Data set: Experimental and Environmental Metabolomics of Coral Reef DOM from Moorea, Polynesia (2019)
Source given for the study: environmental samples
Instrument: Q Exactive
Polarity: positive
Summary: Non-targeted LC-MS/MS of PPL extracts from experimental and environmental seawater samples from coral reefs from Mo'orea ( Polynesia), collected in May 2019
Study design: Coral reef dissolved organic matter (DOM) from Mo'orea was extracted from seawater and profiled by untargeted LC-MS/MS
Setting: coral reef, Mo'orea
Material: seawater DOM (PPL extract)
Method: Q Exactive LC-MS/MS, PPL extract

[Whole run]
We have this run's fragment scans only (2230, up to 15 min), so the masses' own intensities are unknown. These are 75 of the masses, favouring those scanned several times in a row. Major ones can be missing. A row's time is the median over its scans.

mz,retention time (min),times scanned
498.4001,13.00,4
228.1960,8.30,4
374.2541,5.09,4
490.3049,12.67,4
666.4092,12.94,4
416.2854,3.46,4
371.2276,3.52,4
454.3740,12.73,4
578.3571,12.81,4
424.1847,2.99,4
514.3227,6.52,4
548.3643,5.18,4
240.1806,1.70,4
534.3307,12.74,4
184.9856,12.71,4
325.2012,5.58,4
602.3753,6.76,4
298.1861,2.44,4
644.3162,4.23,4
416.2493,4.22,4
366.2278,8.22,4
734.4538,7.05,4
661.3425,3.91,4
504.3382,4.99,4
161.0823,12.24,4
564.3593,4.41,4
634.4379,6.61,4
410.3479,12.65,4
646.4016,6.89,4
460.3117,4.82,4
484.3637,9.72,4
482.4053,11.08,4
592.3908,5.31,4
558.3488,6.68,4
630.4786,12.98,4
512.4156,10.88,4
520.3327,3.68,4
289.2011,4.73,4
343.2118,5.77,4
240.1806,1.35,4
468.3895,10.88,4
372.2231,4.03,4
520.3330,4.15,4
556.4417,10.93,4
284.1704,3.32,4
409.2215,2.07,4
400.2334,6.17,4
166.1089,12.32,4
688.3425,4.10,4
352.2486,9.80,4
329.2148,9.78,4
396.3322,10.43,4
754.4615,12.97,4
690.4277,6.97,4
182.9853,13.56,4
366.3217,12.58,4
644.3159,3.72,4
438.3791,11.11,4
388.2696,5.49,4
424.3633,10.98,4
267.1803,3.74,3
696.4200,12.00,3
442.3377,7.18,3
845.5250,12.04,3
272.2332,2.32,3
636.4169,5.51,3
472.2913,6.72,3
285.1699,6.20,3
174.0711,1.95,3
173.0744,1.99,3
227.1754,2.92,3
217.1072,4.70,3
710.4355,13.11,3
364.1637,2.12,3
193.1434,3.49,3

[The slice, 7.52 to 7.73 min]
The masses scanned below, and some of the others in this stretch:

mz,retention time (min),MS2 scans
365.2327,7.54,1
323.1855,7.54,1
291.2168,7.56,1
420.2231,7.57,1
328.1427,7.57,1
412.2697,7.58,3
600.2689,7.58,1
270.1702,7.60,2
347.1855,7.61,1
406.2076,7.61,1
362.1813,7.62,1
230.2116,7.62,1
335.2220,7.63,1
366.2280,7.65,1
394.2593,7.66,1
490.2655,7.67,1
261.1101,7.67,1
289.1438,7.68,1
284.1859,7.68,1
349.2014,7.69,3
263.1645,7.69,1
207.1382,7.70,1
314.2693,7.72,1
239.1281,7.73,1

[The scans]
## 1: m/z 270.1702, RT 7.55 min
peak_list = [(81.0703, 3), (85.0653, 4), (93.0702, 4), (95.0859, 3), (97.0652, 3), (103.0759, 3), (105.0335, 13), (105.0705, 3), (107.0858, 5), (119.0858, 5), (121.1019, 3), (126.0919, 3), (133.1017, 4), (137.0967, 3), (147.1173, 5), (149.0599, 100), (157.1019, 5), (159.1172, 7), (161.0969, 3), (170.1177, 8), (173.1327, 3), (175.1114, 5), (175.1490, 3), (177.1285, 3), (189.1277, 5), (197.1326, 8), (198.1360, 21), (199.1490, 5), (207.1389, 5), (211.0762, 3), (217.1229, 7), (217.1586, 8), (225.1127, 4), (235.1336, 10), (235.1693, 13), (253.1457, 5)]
Ion C14H24NO4+, likely [M+NH4]+ of C14H20O4; structure open. Some main peaks are unassigned, so the spectrum may be mixed.

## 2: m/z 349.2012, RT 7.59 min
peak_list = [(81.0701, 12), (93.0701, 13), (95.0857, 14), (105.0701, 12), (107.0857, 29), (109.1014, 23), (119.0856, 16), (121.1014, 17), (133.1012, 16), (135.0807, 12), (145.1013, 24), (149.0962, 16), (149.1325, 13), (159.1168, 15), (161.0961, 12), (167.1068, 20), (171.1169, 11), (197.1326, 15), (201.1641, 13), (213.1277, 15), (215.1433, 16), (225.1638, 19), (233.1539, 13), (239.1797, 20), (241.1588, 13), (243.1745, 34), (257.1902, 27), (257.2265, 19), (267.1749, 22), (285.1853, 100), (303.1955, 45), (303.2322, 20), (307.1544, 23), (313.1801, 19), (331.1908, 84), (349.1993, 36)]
The ion is C20H29O5+.
Peaks: 81.0701 C6H9+ | 93.0701 C7H9+ | 95.0857 C7H11+ | 105.0701 C8H9+ | 107.0857 C8H11+ | 109.1014 C8H13+ | 119.0856 C9H11+ | 121.1014 C9H13+ | 135.0807 C9H11O+ | 145.1013 C11H13+ | 149.0962 C10H13O+ | 149.1325 C11H17+ | 159.1168 C12H15+ (loss of C8H14O5) | 161.0961 C11H13O+ (loss of C9H16O4) | 167.1068 C10H15O2+ (loss of C10H14O3) | 171.1169 C13H15+ (loss of C7H14O5) | 197.1326 C15H17+ (loss of C5H12O5) | 201.1641 C15H21+ (loss of C5H8O5) | 213.1277 C15H17O+ (loss of C5H12O4) | 215.1433 C15H19O+ (loss of C5H10O4) | 225.1638 C17H21+ (loss of C3H8O5) | 233.1539 C15H21O2+ (loss of C5H8O3) | 239.1797 C18H23+ (loss of C2H6O5) | 241.1588 C17H21O+ (loss of C3H8O4) | 243.1745 C17H23O+ (loss of C3H6O4) | 257.1902 C18H25O+ (loss of C2H4O4) | 267.1749 C19H23O+ | 285.1853 C19H25O2+ (loss of CH2O2 + H2O) | 303.1955 C19H27O3+ (loss of CH2O2) | 307.1544 C17H23O5+ (loss of C3H6) | 313.1801 C20H25O3+ (loss of 2 H2O) | 331.1908 C20H27O4+ (loss of H2O) | 349.1993 C20H29O5+ (precursor)

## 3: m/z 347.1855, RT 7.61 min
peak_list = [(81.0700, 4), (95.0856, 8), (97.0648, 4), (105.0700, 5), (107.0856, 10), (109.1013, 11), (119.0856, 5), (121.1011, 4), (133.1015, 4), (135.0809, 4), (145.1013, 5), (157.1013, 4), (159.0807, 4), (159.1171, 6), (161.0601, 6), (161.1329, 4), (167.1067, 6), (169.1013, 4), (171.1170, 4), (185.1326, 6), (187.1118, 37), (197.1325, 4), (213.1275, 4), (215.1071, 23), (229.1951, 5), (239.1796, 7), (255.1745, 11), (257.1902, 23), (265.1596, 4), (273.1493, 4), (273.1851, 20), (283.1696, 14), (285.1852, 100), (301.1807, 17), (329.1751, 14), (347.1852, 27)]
The ion is C20H27O5+.
Peaks: 81.0700 C6H9+ | 95.0856 C7H11+ | 97.0648 C6H9O+ | 105.0700 C8H9+ | 107.0856 C8H11+ | 109.1013 C8H13+ | 119.0856 C9H11+ | 121.1011 C9H13+ | 135.0809 C9H11O+ | 145.1013 C11H13+ | 157.1013 C12H13+ (loss of C8H14O5) | 159.1171 C12H15+ (loss of C8H12O5) | 161.0601 C10H9O2+ (loss of C10H18O3) | 161.1329 C12H17+ (loss of C8H10O5) | 167.1067 C10H15O2+ (loss of C10H12O3) | 169.1013 C13H13+ (loss of C7H14O5) | 185.1326 C14H17+ (loss of C6H10O5) | 187.1118 C13H15O+ (loss of C7H12O4) | 213.1275 C15H17O+ (loss of C5H10O4) | 215.1071 C14H15O2+ (loss of C6H12O3) | 229.1951 C17H25+ (loss of C3H2O5) | 239.1796 C18H23+ (loss of C2H4O5) | 255.1745 C18H23O+ (loss of C2H4O4) | 257.1902 C18H25O+ (loss of C2H2O4) | 273.1851 C18H25O2+ (loss of C2H2O3) | 283.1696 C19H23O2+ (loss of CH2O2 + H2O) | 285.1852 C19H25O2+ (loss of CH2O3) | 301.1807 C19H25O3+ (loss of CH2O2) | 329.1751 C20H25O4+ (loss of H2O) | 347.1852 C20H27O5+ (precursor)

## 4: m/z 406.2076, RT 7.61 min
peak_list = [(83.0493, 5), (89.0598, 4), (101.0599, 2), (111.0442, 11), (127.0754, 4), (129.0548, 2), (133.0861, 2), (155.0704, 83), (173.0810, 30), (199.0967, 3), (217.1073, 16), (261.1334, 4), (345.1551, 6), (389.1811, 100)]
[M+NH4]+ of C18H28O9; a weak lead is 1,4,7,14,17-pentaoxacyclotricosane-8,13,18,23-tetrone, O=C1CCCCC(=O)OCCOC(=O)CCCCC(=O)OCCOCCO1 or something close to it.
Peaks: 83.0493 C5H7O+ | 111.0442 C6H7O2+ | 155.0704 C8H11O3+ | 173.0810 C8H13O4+ | 217.1073 C10H17O5+ (loss of C8H15NO4) | 261.1334 C12H21O6+ (loss of C6H11NO3) | 345.1551 C16H25O8+ (loss of C2H7NO) | 389.1811 C18H29O9+ (loss of NH3)
Candidates for C18H28O9 [M+NH4]+, with the chance of each: 36% 1,4,7,14,17-pentaoxacyclotricosane-8,13,18,23-tetrone, O=C1CCCCC(=O)OCCOC(=O)CCCCC(=O)OCCOCCO1 | 64% something else

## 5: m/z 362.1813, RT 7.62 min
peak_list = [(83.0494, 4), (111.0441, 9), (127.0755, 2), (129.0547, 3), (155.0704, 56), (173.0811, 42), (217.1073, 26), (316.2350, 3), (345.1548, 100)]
Ion C16H28NO8+, likely [M+NH4]+ of C16H24O8; structure open. Class: Carboxylic acids and derivatives.
Peaks: 83.0494 C5H7O+ | 111.0441 C6H7O2+ | 155.0704 C8H11O3+ | 173.0811 C8H13O4+ (loss of C8H15NO4) | 217.1073 C10H17O5+ (loss of C6H11NO3) | 345.1548 C16H25O8+ (loss of NH3)
Candidates for C16H24O8 [M+NH4]+, with the chance of each: 44% 1,4,11,14-tetraoxacycloicosane-5,10,15,20-tetrone, O=C1CCCCC(=O)OCCOC(=O)CCCCC(=O)OCCO1 | 3% 1,6,11,16-tetraoxacycloicosane-2,5,12,15-tetrone, O=C1CCC(=O)OCCCCOC(=O)CCC(=O)OCCCCO1 | 53% something else

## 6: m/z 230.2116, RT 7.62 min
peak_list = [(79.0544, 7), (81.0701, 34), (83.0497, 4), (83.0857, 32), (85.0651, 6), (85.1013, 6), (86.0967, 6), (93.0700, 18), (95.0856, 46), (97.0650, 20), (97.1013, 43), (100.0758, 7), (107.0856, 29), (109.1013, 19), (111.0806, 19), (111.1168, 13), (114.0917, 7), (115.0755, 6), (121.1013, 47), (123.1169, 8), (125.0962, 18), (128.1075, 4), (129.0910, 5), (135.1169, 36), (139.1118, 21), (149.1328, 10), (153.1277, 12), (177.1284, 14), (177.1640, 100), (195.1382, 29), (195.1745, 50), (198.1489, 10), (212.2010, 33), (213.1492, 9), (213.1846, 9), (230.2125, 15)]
The ion is C13H28NO2+.
Peaks: 79.0544 C6H7+ | 81.0701 C6H9+ | 83.0497 C5H7O+ | 83.0857 C6H11+ (loss of C7H17NO2) | 85.0651 C5H9O+ (loss of C8H19NO) | 85.1013 C6H13+ (loss of C7H15NO2) | 86.0967 C5H12N+ (loss of C8H16O2) | 93.0700 C7H9+ | 95.0856 C7H11+ | 97.0650 C6H9O+ | 97.1013 C7H13+ (loss of C6H15NO2) | 100.0758 C5H10NO+ (loss of C8H18O) | 107.0856 C8H11+ | 109.1013 C8H13+ | 111.0806 C7H11O+ | 111.1168 C8H15+ (loss of C5H13NO2) | 114.0917 C6H12NO+ (loss of C7H16O) | 115.0755 C6H11O2+ (loss of C7H17N) | 121.1013 C9H13+ | 123.1169 C9H15+ | 125.0962 C8H13O+ | 128.1075 C7H14NO+ (loss of C6H14O) | 129.0910 C7H13O2+ (loss of C6H15N) | 135.1169 C10H15+ | 149.1328 C11H17+ | 153.1277 C10H17O+ | 177.1640 C13H21+ (loss of 2 H2O + NH3) | 195.1745 C13H23O+ (loss of H2O + NH3) | 212.2010 C13H26NO+ (loss of H2O) | 213.1846 C13H25O2+ (loss of NH3) | 230.2125 C13H28NO2+ (precursor)

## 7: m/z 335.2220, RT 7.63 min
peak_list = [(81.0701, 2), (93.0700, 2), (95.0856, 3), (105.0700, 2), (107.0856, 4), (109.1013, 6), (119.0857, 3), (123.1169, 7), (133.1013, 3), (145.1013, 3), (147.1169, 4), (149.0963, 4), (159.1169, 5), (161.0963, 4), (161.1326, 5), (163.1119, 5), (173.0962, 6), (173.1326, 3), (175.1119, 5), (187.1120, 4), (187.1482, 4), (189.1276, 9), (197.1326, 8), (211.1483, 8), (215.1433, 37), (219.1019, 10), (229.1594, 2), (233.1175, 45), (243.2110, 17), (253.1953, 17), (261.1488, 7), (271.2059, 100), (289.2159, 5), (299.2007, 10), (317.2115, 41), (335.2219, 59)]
The ion is C20H31O4+. Class: Prenol lipids.
Peaks: 109.1013 C8H13+ | 123.1169 C9H15+ | 149.0963 C10H13O+ (loss of C10H18O3) | 159.1169 C12H15+ (loss of C8H16O4) | 161.1326 C12H17+ (loss of C8H14O4) | 163.1119 C11H15O+ (loss of C9H16O3) | 173.0962 C12H13O+ (loss of C8H18O3) | 175.1119 C12H15O+ (loss of C8H16O3) | 187.1120 C13H15O+ (loss of C7H16O3) | 187.1482 C14H19+ (loss of C6H12O4) | 189.1276 C13H17O+ (loss of C7H14O3) | 215.1433 C15H19O+ (loss of C5H12O3) | 219.1019 C13H15O3+ (loss of C7H16O) | 233.1175 C14H17O3+ (loss of C6H14O) | 243.2110 C18H27+ (loss of C2H4O4) | 253.1953 C19H25+ | 261.1488 C16H21O3+ (loss of C4H10O) | 271.2059 C19H27O+ (loss of CH2O2 + H2O) | 289.2159 C19H29O2+ (loss of CH2O2) | 299.2007 C20H27O2+ (loss of 2 H2O) | 317.2115 C20H29O3+ (loss of H2O) | 335.2219 C20H31O4+ (precursor)

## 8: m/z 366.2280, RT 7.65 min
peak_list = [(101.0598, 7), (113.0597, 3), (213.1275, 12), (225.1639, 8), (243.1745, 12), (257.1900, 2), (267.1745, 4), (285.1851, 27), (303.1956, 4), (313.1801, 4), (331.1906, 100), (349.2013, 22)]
Ion C20H32NO5+, likely [M+NH4]+ of C20H28O5; structure open.
Peaks: 101.0598 C5H9O2+ | 225.1639 C17H21+ | 243.1745 C17H23O+ (loss of C3H9NO4) | 267.1745 C19H23O+ | 285.1851 C19H25O2+ | 331.1906 C20H27O4+ (loss of H2O + NH3) | 349.2013 C20H29O5+ (loss of NH3)
Candidates for C20H28O5 [M+NH4]+, with the chance of each: 19% Xylarenolide, CC1(CC(=O)O)CCC2(O)C(=CC3OC(=O)C4(C)CCCC2(C)C34)C1 | 4% C=CC1(C)CC2OC(=O)CC3(C)C2C(C)(CC2OC(=O)C(C)(C)C23)O1 | 77% something else

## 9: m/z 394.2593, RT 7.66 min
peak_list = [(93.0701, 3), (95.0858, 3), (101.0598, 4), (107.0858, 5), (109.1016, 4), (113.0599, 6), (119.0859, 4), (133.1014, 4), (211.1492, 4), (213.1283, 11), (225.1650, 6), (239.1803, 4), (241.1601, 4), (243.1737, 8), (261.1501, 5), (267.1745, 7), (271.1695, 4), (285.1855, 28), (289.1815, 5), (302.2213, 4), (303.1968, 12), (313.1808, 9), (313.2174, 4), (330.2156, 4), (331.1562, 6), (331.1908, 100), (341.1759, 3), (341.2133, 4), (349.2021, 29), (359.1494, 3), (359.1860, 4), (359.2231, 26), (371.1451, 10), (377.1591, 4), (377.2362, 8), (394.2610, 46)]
Ion C22H36NO5+, likely [M+NH4]+ of C22H32O5; structure open.
Peaks: 107.0858 C8H11+ | 109.1016 C8H13+ | 113.0599 C6H9O2+ | 119.0859 C9H11+ | 213.1283 C15H17O+ | 243.1737 C17H23O+ (loss of C5H13NO4) | 267.1745 C19H23O+ | 285.1855 C19H25O2+ | 313.1808 C20H25O3+ | 313.2174 C21H29O2+ | 331.1908 C20H27O4+ | 349.2021 C20H29O5+ (loss of C2H7N) | 359.2231 C22H31O4+ (loss of H2O + NH3) | 394.2610 C22H36NO5+ (precursor)

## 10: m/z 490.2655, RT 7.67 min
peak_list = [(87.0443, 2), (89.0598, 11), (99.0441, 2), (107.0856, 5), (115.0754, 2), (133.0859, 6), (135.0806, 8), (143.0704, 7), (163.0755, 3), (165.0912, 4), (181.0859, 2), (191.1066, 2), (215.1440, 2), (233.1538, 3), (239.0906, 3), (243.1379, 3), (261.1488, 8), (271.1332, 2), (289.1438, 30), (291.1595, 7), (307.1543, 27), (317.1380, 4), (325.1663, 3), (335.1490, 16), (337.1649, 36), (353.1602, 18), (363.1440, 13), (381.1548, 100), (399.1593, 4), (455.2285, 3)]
Small ions: 143.0704 C7H11O3+, 135.0806 C9H11O+, 89.0598 C4H9O2+.

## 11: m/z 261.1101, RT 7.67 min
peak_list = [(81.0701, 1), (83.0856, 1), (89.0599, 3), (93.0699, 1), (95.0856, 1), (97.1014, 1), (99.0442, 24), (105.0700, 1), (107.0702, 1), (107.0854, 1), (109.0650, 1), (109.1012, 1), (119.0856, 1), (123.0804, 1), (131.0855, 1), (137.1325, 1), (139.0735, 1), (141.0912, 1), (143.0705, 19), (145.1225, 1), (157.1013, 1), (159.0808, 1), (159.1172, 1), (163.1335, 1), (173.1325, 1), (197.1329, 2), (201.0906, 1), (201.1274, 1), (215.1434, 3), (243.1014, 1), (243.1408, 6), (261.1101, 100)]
Ion C13H18NaO4+, likely [M+Na]+ of C13H18O4; structure open.
Peaks: 89.0599 C4H9O2+ (loss of C9H9NaO2) | 95.0856 C7H11+ (loss of C6H7NaO4) | 99.0442 C5H7O2+ (loss of C8H11NaO2) | 107.0702 C4H11O3+ (loss of C9H7NaO) | 123.0804 C8H11O+ (loss of C5H7NaO3) | 143.0705 C7H11O3+ (loss of C6H7NaO) | 159.1172 C12H15+ (loss of CH3NaO4) | 261.1101 C13H18NaO4+ (precursor)

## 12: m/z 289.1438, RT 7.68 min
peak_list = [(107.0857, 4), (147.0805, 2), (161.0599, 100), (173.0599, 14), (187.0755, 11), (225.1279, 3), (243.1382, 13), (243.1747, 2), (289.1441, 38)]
The ion is C17H21O4+. Class: Prenol lipids.
Peaks: 107.0857 C8H11+ (loss of C9H10O4) | 161.0599 C10H9O2+ (loss of C7H12O2) | 173.0599 C11H9O2+ (loss of C6H12O2) | 187.0755 C12H11O2+ (loss of C5H10O2) | 243.1382 C16H19O2+ (loss of CH2O2) | 289.1441 C17H21O4+ (precursor)

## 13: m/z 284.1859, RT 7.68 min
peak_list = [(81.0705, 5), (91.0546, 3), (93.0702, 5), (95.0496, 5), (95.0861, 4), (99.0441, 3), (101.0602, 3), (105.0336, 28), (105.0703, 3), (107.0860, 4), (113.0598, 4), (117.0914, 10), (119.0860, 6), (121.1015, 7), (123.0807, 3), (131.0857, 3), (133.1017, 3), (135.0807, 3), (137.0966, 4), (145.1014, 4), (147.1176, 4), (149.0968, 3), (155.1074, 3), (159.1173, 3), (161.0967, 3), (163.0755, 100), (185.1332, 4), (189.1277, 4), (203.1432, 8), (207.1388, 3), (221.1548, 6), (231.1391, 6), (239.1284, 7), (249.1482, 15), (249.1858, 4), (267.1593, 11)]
Ion C15H26NO4+, likely [M+NH4]+ of C15H22O4; structure open. Some main peaks are unassigned, so the spectrum may be mixed.

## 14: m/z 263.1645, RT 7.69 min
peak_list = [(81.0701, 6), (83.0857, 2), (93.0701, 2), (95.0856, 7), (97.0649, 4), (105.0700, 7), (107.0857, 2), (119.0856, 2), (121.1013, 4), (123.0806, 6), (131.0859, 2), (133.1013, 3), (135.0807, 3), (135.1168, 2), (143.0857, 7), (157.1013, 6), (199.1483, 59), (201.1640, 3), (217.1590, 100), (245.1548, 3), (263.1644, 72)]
The ion is C16H23O3+.
Peaks: 81.0701 C6H9+ (loss of C10H14O3) | 95.0856 C7H11+ (loss of C9H12O3) | 97.0649 C6H9O+ (loss of C10H14O2) | 105.0700 C8H9+ (loss of C8H14O3) | 121.1013 C9H13+ (loss of C7H10O3) | 123.0806 C8H11O+ (loss of C8H12O2) | 143.0857 C11H11+ (loss of C5H12O3) | 157.1013 C12H13+ (loss of C4H10O3) | 199.1483 C15H19+ (loss of CH2O2 + H2O) | 217.1590 C15H21O+ (loss of CH2O2) | 263.1644 C16H23O3+ (precursor)

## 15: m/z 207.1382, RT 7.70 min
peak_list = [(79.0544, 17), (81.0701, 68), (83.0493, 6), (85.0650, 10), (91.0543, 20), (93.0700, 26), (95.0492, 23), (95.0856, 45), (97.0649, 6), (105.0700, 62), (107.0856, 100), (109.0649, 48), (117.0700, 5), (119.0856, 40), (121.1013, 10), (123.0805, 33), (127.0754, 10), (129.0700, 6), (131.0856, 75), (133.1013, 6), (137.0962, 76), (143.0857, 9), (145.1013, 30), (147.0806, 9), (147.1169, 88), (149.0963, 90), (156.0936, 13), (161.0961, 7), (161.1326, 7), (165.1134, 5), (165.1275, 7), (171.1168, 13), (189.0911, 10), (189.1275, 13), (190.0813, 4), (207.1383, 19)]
The ion is C13H19O2+.
Peaks: 79.0544 C6H7+ (loss of C7H12O2) | 81.0701 C6H9+ (loss of C7H10O2) | 83.0493 C5H7O+ (loss of C8H12O) | 85.0650 C5H9O+ (loss of C8H10O) | 91.0543 C7H7+ (loss of C6H12O2) | 93.0700 C7H9+ (loss of C6H10O2) | 95.0492 C6H7O+ (loss of C7H12O) | 95.0856 C7H11+ (loss of C6H8O2) | 97.0649 C6H9O+ (loss of C7H10O) | 105.0700 C8H9+ (loss of C5H10O2) | 107.0856 C8H11+ (loss of C5H8O2) | 109.0649 C7H9O+ (loss of C6H10O) | 117.0700 C9H9+ (loss of C4H10O2) | 119.0856 C9H11+ (loss of C4H8O2) | 121.1013 C9H13+ (loss of C4H6O2) | 123.0805 C8H11O+ (loss of C5H8O) | 127.0754 C7H11O2+ (loss of C6H8) | 129.0700 C10H9+ | 131.0856 C10H11+ (loss of C3H8O2) | 137.0962 C9H13O+ (loss of C4H6O) | 143.0857 C11H11+ | 145.1013 C11H13+ (loss of C2H6O2) | 147.0806 C10H11O+ (loss of C3H8O) | 147.1169 C11H15+ (loss of C2H4O2) | 149.0963 C10H13O+ (loss of C3H6O) | 156.0936 C12H12+• | 161.0961 C11H13O+ (loss of C2H6O) | 161.1326 C12H17+ (loss of CH2O2) | 165.1275 C11H17O+ (loss of C2H2O) | 171.1168 C13H15+ (loss of 2 H2O) | 189.1275 C13H17O+ (loss of H2O) | 207.1383 C13H19O2+ (precursor)

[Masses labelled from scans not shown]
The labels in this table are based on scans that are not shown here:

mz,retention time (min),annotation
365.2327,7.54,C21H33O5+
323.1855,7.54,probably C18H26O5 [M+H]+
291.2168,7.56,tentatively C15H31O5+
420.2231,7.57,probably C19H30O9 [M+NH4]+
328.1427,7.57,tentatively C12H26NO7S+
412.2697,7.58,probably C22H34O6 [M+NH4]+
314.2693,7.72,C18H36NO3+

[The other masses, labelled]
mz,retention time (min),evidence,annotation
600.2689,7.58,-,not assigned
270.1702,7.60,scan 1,probably C14H20O4 [M+NH4]+ (the spectrum may be mixed)
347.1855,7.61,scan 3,C20H27O5+
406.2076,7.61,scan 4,"tentatively 1,4,7,14,17-pentaoxacyclotricosane-8,13,18,23-tetrone or an isomer, C18H28O9 [M+NH4]+, usually a lab contaminant"
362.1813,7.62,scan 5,probably C16H24O8 [M+NH4]+
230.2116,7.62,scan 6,C13H28NO2+
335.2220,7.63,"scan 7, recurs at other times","C20H31O4+ (perhaps background, or a peak's tail)"
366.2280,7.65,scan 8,probably C20H28O5 [M+NH4]+
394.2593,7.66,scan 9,probably C22H32O5 [M+NH4]+
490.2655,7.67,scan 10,not assigned
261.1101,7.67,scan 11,probably C13H18O4 [M+Na]+
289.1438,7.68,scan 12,C17H21O4+
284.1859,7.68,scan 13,probably C15H22O4 [M+NH4]+ (the spectrum may be mixed)
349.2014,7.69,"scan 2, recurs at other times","C20H29O5+ (perhaps background, or a peak's tail)"
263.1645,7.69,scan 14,C16H23O3+
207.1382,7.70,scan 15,C13H19O2+
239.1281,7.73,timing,probably [M+H]+ of the molecule that gives 261.1101 (C13H18O4)

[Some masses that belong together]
- At 7.67 min, 2 masses probably come from one molecule, C13H18O4: 261.1101 [M+Na]+ and 239.1281 [M+H]+.